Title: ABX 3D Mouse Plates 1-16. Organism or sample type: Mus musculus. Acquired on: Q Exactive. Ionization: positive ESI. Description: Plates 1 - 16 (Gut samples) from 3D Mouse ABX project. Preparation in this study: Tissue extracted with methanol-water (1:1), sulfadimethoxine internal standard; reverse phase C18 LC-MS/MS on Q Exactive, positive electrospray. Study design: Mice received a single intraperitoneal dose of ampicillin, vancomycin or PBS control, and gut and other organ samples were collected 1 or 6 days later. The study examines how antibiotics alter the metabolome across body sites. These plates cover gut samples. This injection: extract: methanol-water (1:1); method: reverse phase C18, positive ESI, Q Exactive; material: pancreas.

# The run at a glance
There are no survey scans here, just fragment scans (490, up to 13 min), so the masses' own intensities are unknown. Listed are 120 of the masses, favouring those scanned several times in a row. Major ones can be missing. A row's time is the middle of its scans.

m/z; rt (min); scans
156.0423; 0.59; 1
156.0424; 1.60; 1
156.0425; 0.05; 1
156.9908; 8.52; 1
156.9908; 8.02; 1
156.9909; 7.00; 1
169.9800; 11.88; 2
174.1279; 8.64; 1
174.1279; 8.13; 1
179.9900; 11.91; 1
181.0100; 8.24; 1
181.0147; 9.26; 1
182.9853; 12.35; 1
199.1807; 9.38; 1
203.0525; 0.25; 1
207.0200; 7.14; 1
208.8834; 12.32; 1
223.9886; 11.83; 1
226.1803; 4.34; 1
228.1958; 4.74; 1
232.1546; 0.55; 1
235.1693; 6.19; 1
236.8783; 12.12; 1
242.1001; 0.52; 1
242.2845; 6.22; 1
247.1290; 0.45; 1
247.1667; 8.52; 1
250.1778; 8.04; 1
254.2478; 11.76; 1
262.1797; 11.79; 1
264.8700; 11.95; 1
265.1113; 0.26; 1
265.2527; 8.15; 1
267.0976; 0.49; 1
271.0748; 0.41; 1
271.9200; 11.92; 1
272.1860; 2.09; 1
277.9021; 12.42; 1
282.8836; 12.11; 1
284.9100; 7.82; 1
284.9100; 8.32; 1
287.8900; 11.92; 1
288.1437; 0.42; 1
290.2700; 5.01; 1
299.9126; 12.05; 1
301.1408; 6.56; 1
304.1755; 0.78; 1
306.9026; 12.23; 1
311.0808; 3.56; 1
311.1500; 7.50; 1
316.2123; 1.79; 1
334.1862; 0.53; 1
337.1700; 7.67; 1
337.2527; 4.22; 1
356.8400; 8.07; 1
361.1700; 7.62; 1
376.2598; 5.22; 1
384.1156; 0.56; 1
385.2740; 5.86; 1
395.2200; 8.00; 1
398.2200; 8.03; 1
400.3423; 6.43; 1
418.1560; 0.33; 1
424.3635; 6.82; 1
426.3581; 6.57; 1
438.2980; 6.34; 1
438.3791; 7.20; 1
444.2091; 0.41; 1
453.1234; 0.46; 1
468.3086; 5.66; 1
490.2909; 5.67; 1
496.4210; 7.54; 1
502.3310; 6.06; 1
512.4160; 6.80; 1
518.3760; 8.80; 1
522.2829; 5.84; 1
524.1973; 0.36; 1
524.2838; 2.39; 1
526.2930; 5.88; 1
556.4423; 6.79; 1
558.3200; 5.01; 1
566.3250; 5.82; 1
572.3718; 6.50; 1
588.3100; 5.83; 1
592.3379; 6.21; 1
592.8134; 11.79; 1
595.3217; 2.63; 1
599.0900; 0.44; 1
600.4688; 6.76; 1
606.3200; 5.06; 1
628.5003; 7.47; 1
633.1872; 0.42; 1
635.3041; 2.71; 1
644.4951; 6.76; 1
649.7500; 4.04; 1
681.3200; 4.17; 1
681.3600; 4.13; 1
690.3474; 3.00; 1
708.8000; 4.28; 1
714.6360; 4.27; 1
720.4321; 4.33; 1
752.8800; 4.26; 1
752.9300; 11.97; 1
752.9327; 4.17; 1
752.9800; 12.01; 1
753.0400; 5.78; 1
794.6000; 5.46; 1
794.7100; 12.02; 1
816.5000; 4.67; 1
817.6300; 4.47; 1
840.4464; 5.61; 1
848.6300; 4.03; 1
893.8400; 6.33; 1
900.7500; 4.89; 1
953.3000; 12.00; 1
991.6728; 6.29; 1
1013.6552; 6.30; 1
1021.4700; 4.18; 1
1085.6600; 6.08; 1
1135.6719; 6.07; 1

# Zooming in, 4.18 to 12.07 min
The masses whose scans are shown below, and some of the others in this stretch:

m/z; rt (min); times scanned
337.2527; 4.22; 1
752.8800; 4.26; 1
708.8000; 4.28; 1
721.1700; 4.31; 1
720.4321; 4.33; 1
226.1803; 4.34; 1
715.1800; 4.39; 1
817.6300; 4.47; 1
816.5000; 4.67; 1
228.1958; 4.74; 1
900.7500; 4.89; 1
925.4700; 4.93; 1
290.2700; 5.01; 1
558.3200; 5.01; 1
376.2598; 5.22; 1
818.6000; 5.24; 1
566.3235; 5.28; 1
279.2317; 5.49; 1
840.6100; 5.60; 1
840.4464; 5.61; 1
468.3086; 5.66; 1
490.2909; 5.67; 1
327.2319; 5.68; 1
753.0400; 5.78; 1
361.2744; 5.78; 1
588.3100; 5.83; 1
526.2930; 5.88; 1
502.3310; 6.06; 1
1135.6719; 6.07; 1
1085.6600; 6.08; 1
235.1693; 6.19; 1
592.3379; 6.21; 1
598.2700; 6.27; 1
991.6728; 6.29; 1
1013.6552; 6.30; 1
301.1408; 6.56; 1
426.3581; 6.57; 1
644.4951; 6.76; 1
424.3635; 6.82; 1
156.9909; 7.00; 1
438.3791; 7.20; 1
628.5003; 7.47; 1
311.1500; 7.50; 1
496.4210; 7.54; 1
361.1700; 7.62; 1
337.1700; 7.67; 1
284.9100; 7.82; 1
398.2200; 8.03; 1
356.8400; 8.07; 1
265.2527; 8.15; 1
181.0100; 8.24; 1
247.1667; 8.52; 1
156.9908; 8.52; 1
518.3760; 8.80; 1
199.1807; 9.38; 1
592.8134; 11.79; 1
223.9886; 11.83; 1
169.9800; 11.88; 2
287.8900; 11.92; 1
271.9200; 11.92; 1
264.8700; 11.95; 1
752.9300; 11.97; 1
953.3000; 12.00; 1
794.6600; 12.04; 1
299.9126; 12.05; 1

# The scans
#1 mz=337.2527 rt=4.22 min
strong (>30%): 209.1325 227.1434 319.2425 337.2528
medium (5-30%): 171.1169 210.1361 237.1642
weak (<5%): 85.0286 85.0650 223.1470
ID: Tentative composition C24H33O+. Confidence 0.84.
Fragment ions:
- m/z 337.2528 C24H33O+ (precursor)
- m/z 319.2425 C24H31+ (loss of H2O)
- m/z 237.1642 C18H21+
- m/z 227.1434 C16H19O+
- m/z 209.1325 C16H17+
- m/z 171.1169 C13H15+
- m/z 85.0650 C5H9O+

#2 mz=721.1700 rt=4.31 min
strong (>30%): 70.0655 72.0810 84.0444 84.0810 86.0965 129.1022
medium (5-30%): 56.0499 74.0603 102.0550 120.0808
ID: Fragments with one fitting formula: 129.1022 C6H13N2O+, 120.0808 C8H10N+, 102.0550 C4H8NO2+, 86.0965 C5H12N+, 84.0810 C5H10N+, 84.0444 C4H6NO+, 74.0603 C3H8NO+, 72.0810 C4H10N+, 70.0655 C4H8N+, 56.0499 C3H6N+.

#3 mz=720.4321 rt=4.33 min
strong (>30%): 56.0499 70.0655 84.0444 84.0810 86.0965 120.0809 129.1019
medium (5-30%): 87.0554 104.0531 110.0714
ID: Fragments with one fitting formula: 120.0809 C8H10N+, 110.0714 C5H8N3+, 87.0554 C3H7N2O+, 86.0965 C5H12N+, 84.0810 C5H10N+, 84.0444 C4H6NO+, 70.0655 C4H8N+, 56.0499 C3H6N+.

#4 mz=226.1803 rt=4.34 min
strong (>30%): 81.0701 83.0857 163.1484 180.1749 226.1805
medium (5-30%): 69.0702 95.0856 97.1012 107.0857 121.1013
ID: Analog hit: FA 13:1;O2 | [M+H-H2O]+ | delta -0.9840 | +HN -O. (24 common, 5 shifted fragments) That gives C13H24NO2+. Suggests O replaced by NH (such as acid to amide). Treat the relationship as a lead only.
Fragment ions:
- m/z 226.1805 C13H24NO2+ (precursor)
- m/z 180.1749 C12H22N+ (loss of CH2O2)
- m/z 163.1484 C12H19+ (loss of CH5NO2)
- m/z 121.1013 C9H13+
- m/z 107.0857 C8H11+
- m/z 97.1012 C7H13+
- m/z 95.0856 C7H11+
- m/z 83.0857 C6H11+
- m/z 81.0701 C6H9+
- m/z 69.0702 C5H9+

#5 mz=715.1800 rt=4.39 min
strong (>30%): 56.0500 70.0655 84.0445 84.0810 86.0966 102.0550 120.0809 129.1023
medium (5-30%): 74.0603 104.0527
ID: Best formula C25H38N4O16S2 as [M+H]+; not identified further.
Fragment ions:
- m/z 129.1023 C6H13N2O+
- m/z 120.0809 C8H10N+
- m/z 104.0527 C4H10NS+
- m/z 102.0550 C4H8NO2+
- m/z 86.0966 C5H12N+
- m/z 84.0810 C5H10N+
- m/z 84.0445 C4H6NO+
- m/z 74.0603 C3H8NO+
- m/z 70.0655 C4H8N+
- m/z 56.0500 C3H6N+

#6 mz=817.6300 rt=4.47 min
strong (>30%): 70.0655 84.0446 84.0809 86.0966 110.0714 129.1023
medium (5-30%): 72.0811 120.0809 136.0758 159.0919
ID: Fragments with one fitting formula: 159.0919 C10H11N2+, 136.0758 C8H10NO+, 129.1023 C6H13N2O+, 120.0809 C8H10N+, 110.0714 C5H8N3+, 86.0966 C5H12N+, 84.0809 C5H10N+, 84.0446 C4H6NO+, 72.0811 C4H10N+, 70.0655 C4H8N+.

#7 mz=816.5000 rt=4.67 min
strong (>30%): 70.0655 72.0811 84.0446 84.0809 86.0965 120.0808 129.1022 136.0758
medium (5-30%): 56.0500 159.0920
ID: Fragments with one fitting formula: 159.0920 C10H11N2+, 136.0758 C8H10NO+, 129.1022 C6H13N2O+, 120.0808 C8H10N+, 86.0965 C5H12N+, 84.0809 C5H10N+, 84.0446 C4H6NO+, 72.0811 C4H10N+, 70.0655 C4H8N+, 56.0500 C3H6N+.

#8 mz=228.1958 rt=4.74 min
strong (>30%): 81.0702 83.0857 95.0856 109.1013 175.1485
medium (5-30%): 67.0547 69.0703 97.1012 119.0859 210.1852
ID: Composition C13H26NO2+; not identified further. Confidence 1.00. Likely class: Fatty Acyls.
Fragment ions:
- m/z 210.1852 C13H24NO+ (loss of H2O)
- m/z 175.1485 C13H19+ (loss of 2 H2O + NH3)
- m/z 119.0859 C9H11+
- m/z 109.1013 C8H13+
- m/z 97.1012 C7H13+
- m/z 95.0856 C7H11+
- m/z 83.0857 C6H11+
- m/z 81.0702 C6H9+
- m/z 69.0703 C5H9+
- m/z 67.0547 C5H7+

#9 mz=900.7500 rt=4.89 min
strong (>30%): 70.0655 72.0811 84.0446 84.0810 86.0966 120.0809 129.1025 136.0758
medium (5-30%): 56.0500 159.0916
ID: Fragments with one fitting formula: 159.0916 C10H11N2+, 136.0758 C8H10NO+, 129.1025 C6H13N2O+, 120.0809 C8H10N+, 86.0966 C5H12N+, 84.0810 C5H10N+, 84.0446 C4H6NO+, 72.0811 C4H10N+, 70.0655 C4H8N+, 56.0500 C3H6N+.

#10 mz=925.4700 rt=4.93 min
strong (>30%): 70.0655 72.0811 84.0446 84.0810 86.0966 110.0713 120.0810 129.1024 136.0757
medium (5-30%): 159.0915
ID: Fragments with one fitting formula: 159.0915 C10H11N2+, 136.0757 C8H10NO+, 129.1024 C6H13N2O+, 120.0810 C8H10N+, 110.0713 C5H8N3+, 86.0966 C5H12N+, 84.0810 C5H10N+, 84.0446 C4H6NO+, 72.0811 C4H10N+, 70.0655 C4H8N+.

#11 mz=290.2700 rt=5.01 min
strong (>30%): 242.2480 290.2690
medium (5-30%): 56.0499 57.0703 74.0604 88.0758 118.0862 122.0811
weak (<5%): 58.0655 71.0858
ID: Ion C16H36NO3+, likely [M+H]+ of C16H35NO3; structure open. Confidence 0.90. Likely class: Organonitrogen compounds.
Ranked candidates for C16H35NO3 [M+H]+:
- N,N-bis(2-hydroxyethyl)dodecan-1-amine oxide, CCCCCCCCCCCC[N+]([O-])(CCO)CCO (49%)
- not listed (51%)
Fragment ions:
- m/z 290.2690 C16H36NO3+ (precursor)
- m/z 242.2480 C15H32NO+ (loss of CH4O2)
- m/z 122.0811 C4H12NO3+
- m/z 118.0862 C5H12NO2+
- m/z 88.0758 C4H10NO+
- m/z 74.0604 C3H8NO+
- m/z 71.0858 C5H11+
- m/z 58.0655 C3H8N+
- m/z 57.0703 C4H9+
- m/z 56.0499 C3H6N+

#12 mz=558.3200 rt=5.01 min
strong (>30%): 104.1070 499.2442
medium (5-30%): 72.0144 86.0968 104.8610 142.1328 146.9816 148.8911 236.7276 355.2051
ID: Ion C26H50NNaO8P+, likely [M+Na]+ of C26H50NO8P; structure open. Confidence 0.95. Likely class: Glycerophospholipids.
Fragment ions:
- m/z 499.2442 C23H41NaO8P+ (loss of C3H9N)
- m/z 355.2051 C19H32O4P+
- m/z 146.9816 C2H5NaO4P+
- m/z 104.1070 C5H14NO+
- m/z 86.0968 C5H12N+

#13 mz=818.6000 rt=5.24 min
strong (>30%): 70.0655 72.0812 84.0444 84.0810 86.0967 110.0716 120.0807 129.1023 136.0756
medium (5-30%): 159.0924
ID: Fragments with one fitting formula: 159.0924 C10H11N2+, 136.0756 C8H10NO+, 129.1023 C6H13N2O+, 120.0807 C8H10N+, 110.0716 C5H8N3+, 86.0967 C5H12N+, 84.0810 C5H10N+, 84.0444 C4H6NO+, 72.0812 C4H10N+, 70.0655 C4H8N+.

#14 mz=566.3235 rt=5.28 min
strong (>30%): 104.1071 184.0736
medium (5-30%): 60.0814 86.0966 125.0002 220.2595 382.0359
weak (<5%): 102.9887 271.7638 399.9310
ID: Composition C28H50NNaO7P+; not identified further. Confidence 0.98. Likely class: Glycerophospholipids.
Fragment ions:
- m/z 104.1071 C5H14NO+
- m/z 86.0966 C5H12N+
- m/z 60.0814 C3H10N+

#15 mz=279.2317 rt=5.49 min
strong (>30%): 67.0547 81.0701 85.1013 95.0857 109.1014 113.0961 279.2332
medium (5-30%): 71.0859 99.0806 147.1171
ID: Composition C18H31O2+; not identified further. Confidence 1.00. Likely class: Fatty Acyls.
Fragment ions:
- m/z 279.2332 C18H31O2+ (precursor)
- m/z 147.1171 C11H15+
- m/z 113.0961 C7H13O+
- m/z 109.1014 C8H13+
- m/z 99.0806 C6H11O+
- m/z 95.0857 C7H11+
- m/z 85.1013 C6H13+
- m/z 81.0701 C6H9+
- m/z 71.0859 C5H11+
- m/z 67.0547 C5H7+

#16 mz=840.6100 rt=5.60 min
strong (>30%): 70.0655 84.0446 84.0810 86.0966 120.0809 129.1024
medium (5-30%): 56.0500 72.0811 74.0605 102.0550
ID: Fragments with one fitting formula: 129.1024 C6H13N2O+, 120.0809 C8H10N+, 102.0550 C4H8NO2+, 86.0966 C5H12N+, 84.0810 C5H10N+, 84.0446 C4H6NO+, 74.0605 C3H8NO+, 72.0811 C4H10N+, 70.0655 C4H8N+, 56.0500 C3H6N+.

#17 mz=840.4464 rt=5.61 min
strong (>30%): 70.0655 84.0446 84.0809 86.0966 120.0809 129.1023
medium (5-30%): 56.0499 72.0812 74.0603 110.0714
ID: Fragments with one fitting formula: 129.1023 C6H13N2O+, 120.0809 C8H10N+, 110.0714 C5H8N3+, 86.0966 C5H12N+, 84.0809 C5H10N+, 84.0446 C4H6NO+, 74.0603 C3H8NO+, 72.0812 C4H10N+, 70.0655 C4H8N+, 56.0499 C3H6N+.

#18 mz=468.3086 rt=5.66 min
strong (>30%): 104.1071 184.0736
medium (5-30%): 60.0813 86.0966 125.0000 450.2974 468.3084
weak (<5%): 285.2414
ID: [M+H]+ of LPC 14:0, C22H46NO7P (rule-based lipid annotation). The spectrum gives chain length, not branching or attachment site.
Fragment ions:
- m/z 468.3084 C22H47NO7P+ (precursor)
- m/z 450.2974 C22H45NO6P+ (loss of H2O)
- m/z 184.0736 C5H15NO4P+
- m/z 125.0000 C2H6O4P+
- m/z 104.1071 C5H14NO+
- m/z 86.0966 C5H12N+
- m/z 60.0813 C3H10N+

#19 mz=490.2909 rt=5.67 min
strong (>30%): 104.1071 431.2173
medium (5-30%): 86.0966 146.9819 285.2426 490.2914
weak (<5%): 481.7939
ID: Elutes with scan 18, and together they fit one molecule, C22H46NO7P, as [M+H]+ there and [M+Na]+ here. [M+Na]+ of LPC 14:0, C22H46NO7P; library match, given at the level the spectrum supports. (lysophosphatidylcholine).
Fragment ions:
- m/z 490.2914 C22H46NNaO7P+ (precursor)
- m/z 431.2173 C19H37NaO7P+ (loss of C3H9N)
- m/z 285.2426 C17H33O3+
- m/z 146.9819 C2H5NaO4P+
- m/z 104.1071 C5H14NO+
- m/z 86.0966 C5H12N+

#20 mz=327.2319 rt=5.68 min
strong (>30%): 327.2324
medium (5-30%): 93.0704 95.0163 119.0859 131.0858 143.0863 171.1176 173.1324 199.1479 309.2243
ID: Composition C22H31O2+; not identified further. Confidence 0.99.
Fragment ions:
- m/z 327.2324 C22H31O2+ (precursor)
- m/z 199.1479 C15H19+
- m/z 173.1324 C13H17+
- m/z 171.1176 C13H15+
- m/z 143.0863 C11H11+
- m/z 131.0858 C10H11+
- m/z 119.0859 C9H11+
- m/z 93.0704 C7H9+

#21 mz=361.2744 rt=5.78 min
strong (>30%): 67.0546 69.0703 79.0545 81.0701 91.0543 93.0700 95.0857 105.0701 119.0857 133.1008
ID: Composition C23H37O3+; not identified further. Confidence 1.00.
Fragment ions:
- m/z 133.1008 C10H13+
- m/z 119.0857 C9H11+
- m/z 105.0701 C8H9+
- m/z 95.0857 C7H11+
- m/z 93.0700 C7H9+
- m/z 91.0543 C7H7+
- m/z 81.0701 C6H9+
- m/z 79.0545 C6H7+
- m/z 69.0703 C5H9+
- m/z 67.0546 C5H7+

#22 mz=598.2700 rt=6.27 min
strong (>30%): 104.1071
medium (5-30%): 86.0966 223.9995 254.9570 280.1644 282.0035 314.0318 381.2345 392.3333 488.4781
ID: Fragments with one fitting formula: 104.1071 C5H14NO+, 86.0966 C5H12N+.

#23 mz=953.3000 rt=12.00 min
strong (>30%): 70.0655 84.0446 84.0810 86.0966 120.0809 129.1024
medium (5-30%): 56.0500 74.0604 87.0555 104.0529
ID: Fragments with one fitting formula: 129.1024 C6H13N2O+, 120.0809 C8H10N+, 87.0555 C3H7N2O+, 86.0966 C5H12N+, 84.0810 C5H10N+, 84.0446 C4H6NO+, 74.0604 C3H8NO+, 70.0655 C4H8N+, 56.0500 C3H6N+.

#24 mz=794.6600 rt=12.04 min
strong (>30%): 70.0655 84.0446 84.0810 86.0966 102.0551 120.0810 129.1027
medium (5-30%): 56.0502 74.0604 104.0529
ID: Fragments with one fitting formula: 129.1027 C6H13N2O+, 120.0810 C8H10N+, 102.0551 C4H8NO2+, 86.0966 C5H12N+, 84.0810 C5H10N+, 84.0446 C4H6NO+, 74.0604 C3H8NO+, 70.0655 C4H8N+, 56.0502 C3H6N+.

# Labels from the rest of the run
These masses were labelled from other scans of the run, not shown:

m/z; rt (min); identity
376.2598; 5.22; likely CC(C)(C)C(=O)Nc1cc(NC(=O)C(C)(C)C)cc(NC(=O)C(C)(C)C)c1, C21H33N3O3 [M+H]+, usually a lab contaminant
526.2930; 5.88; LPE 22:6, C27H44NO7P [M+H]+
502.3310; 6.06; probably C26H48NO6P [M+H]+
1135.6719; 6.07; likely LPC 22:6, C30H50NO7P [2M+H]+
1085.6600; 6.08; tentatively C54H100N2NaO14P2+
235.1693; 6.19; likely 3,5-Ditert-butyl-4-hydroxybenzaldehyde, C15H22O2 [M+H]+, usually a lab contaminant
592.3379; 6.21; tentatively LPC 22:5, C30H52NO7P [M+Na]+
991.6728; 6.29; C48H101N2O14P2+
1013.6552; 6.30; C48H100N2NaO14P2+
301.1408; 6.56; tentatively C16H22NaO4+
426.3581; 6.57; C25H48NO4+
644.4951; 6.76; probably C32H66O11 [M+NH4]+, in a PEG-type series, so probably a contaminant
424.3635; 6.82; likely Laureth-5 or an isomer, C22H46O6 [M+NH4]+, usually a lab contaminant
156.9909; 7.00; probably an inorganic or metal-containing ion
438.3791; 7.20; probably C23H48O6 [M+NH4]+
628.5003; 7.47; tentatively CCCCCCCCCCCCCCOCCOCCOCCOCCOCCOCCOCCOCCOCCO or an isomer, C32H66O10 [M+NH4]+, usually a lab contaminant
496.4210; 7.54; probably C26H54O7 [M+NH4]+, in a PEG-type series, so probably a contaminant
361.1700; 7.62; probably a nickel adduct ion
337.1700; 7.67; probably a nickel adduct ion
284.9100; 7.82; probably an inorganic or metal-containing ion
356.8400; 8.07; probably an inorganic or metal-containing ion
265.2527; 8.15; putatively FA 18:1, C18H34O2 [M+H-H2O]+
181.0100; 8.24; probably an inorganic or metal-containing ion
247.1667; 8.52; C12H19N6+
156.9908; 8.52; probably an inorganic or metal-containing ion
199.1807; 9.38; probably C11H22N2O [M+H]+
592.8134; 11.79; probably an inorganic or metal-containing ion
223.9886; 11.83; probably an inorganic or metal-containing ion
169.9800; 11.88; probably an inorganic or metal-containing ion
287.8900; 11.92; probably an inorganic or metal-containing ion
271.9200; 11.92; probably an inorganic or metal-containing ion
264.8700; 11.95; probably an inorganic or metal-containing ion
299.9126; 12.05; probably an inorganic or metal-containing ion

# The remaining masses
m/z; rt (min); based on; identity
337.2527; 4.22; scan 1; tentatively C24H33O+
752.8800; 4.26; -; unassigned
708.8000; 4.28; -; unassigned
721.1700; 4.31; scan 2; unassigned
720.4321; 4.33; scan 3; unassigned
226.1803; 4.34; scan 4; C13H24NO2+
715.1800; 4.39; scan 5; probably C25H38N4O16S2 [M+H]+
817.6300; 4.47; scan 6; unassigned
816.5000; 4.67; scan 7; unassigned
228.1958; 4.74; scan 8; C13H26NO2+
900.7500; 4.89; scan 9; unassigned
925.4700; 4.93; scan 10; unassigned
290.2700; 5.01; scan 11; probably C16H35NO3 [M+H]+
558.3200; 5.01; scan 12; probably C26H50NO8P [M+Na]+
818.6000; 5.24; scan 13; unassigned
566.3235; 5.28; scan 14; C28H50NNaO7P+
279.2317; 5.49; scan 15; C18H31O2+
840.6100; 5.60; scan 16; unassigned
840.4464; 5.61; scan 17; unassigned
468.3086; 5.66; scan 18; LPC 14:0, C22H46NO7P [M+H]+
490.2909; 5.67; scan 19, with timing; probably [M+Na]+ of the molecule that gives 468.3086 (LPC 14:0)
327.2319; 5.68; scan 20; C22H31O2+
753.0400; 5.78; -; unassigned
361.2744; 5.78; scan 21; C23H37O3+
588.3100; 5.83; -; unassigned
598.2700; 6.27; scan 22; unassigned
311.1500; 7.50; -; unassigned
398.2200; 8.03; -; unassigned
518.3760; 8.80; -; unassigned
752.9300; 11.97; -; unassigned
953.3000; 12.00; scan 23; unassigned
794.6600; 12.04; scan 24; unassigned

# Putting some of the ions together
- At 5.66 min, 2 masses probably come from one molecule, LPC 14:0 (C22H46NO7P): 468.3086 [M+H]+ and 490.2909 [M+Na]+.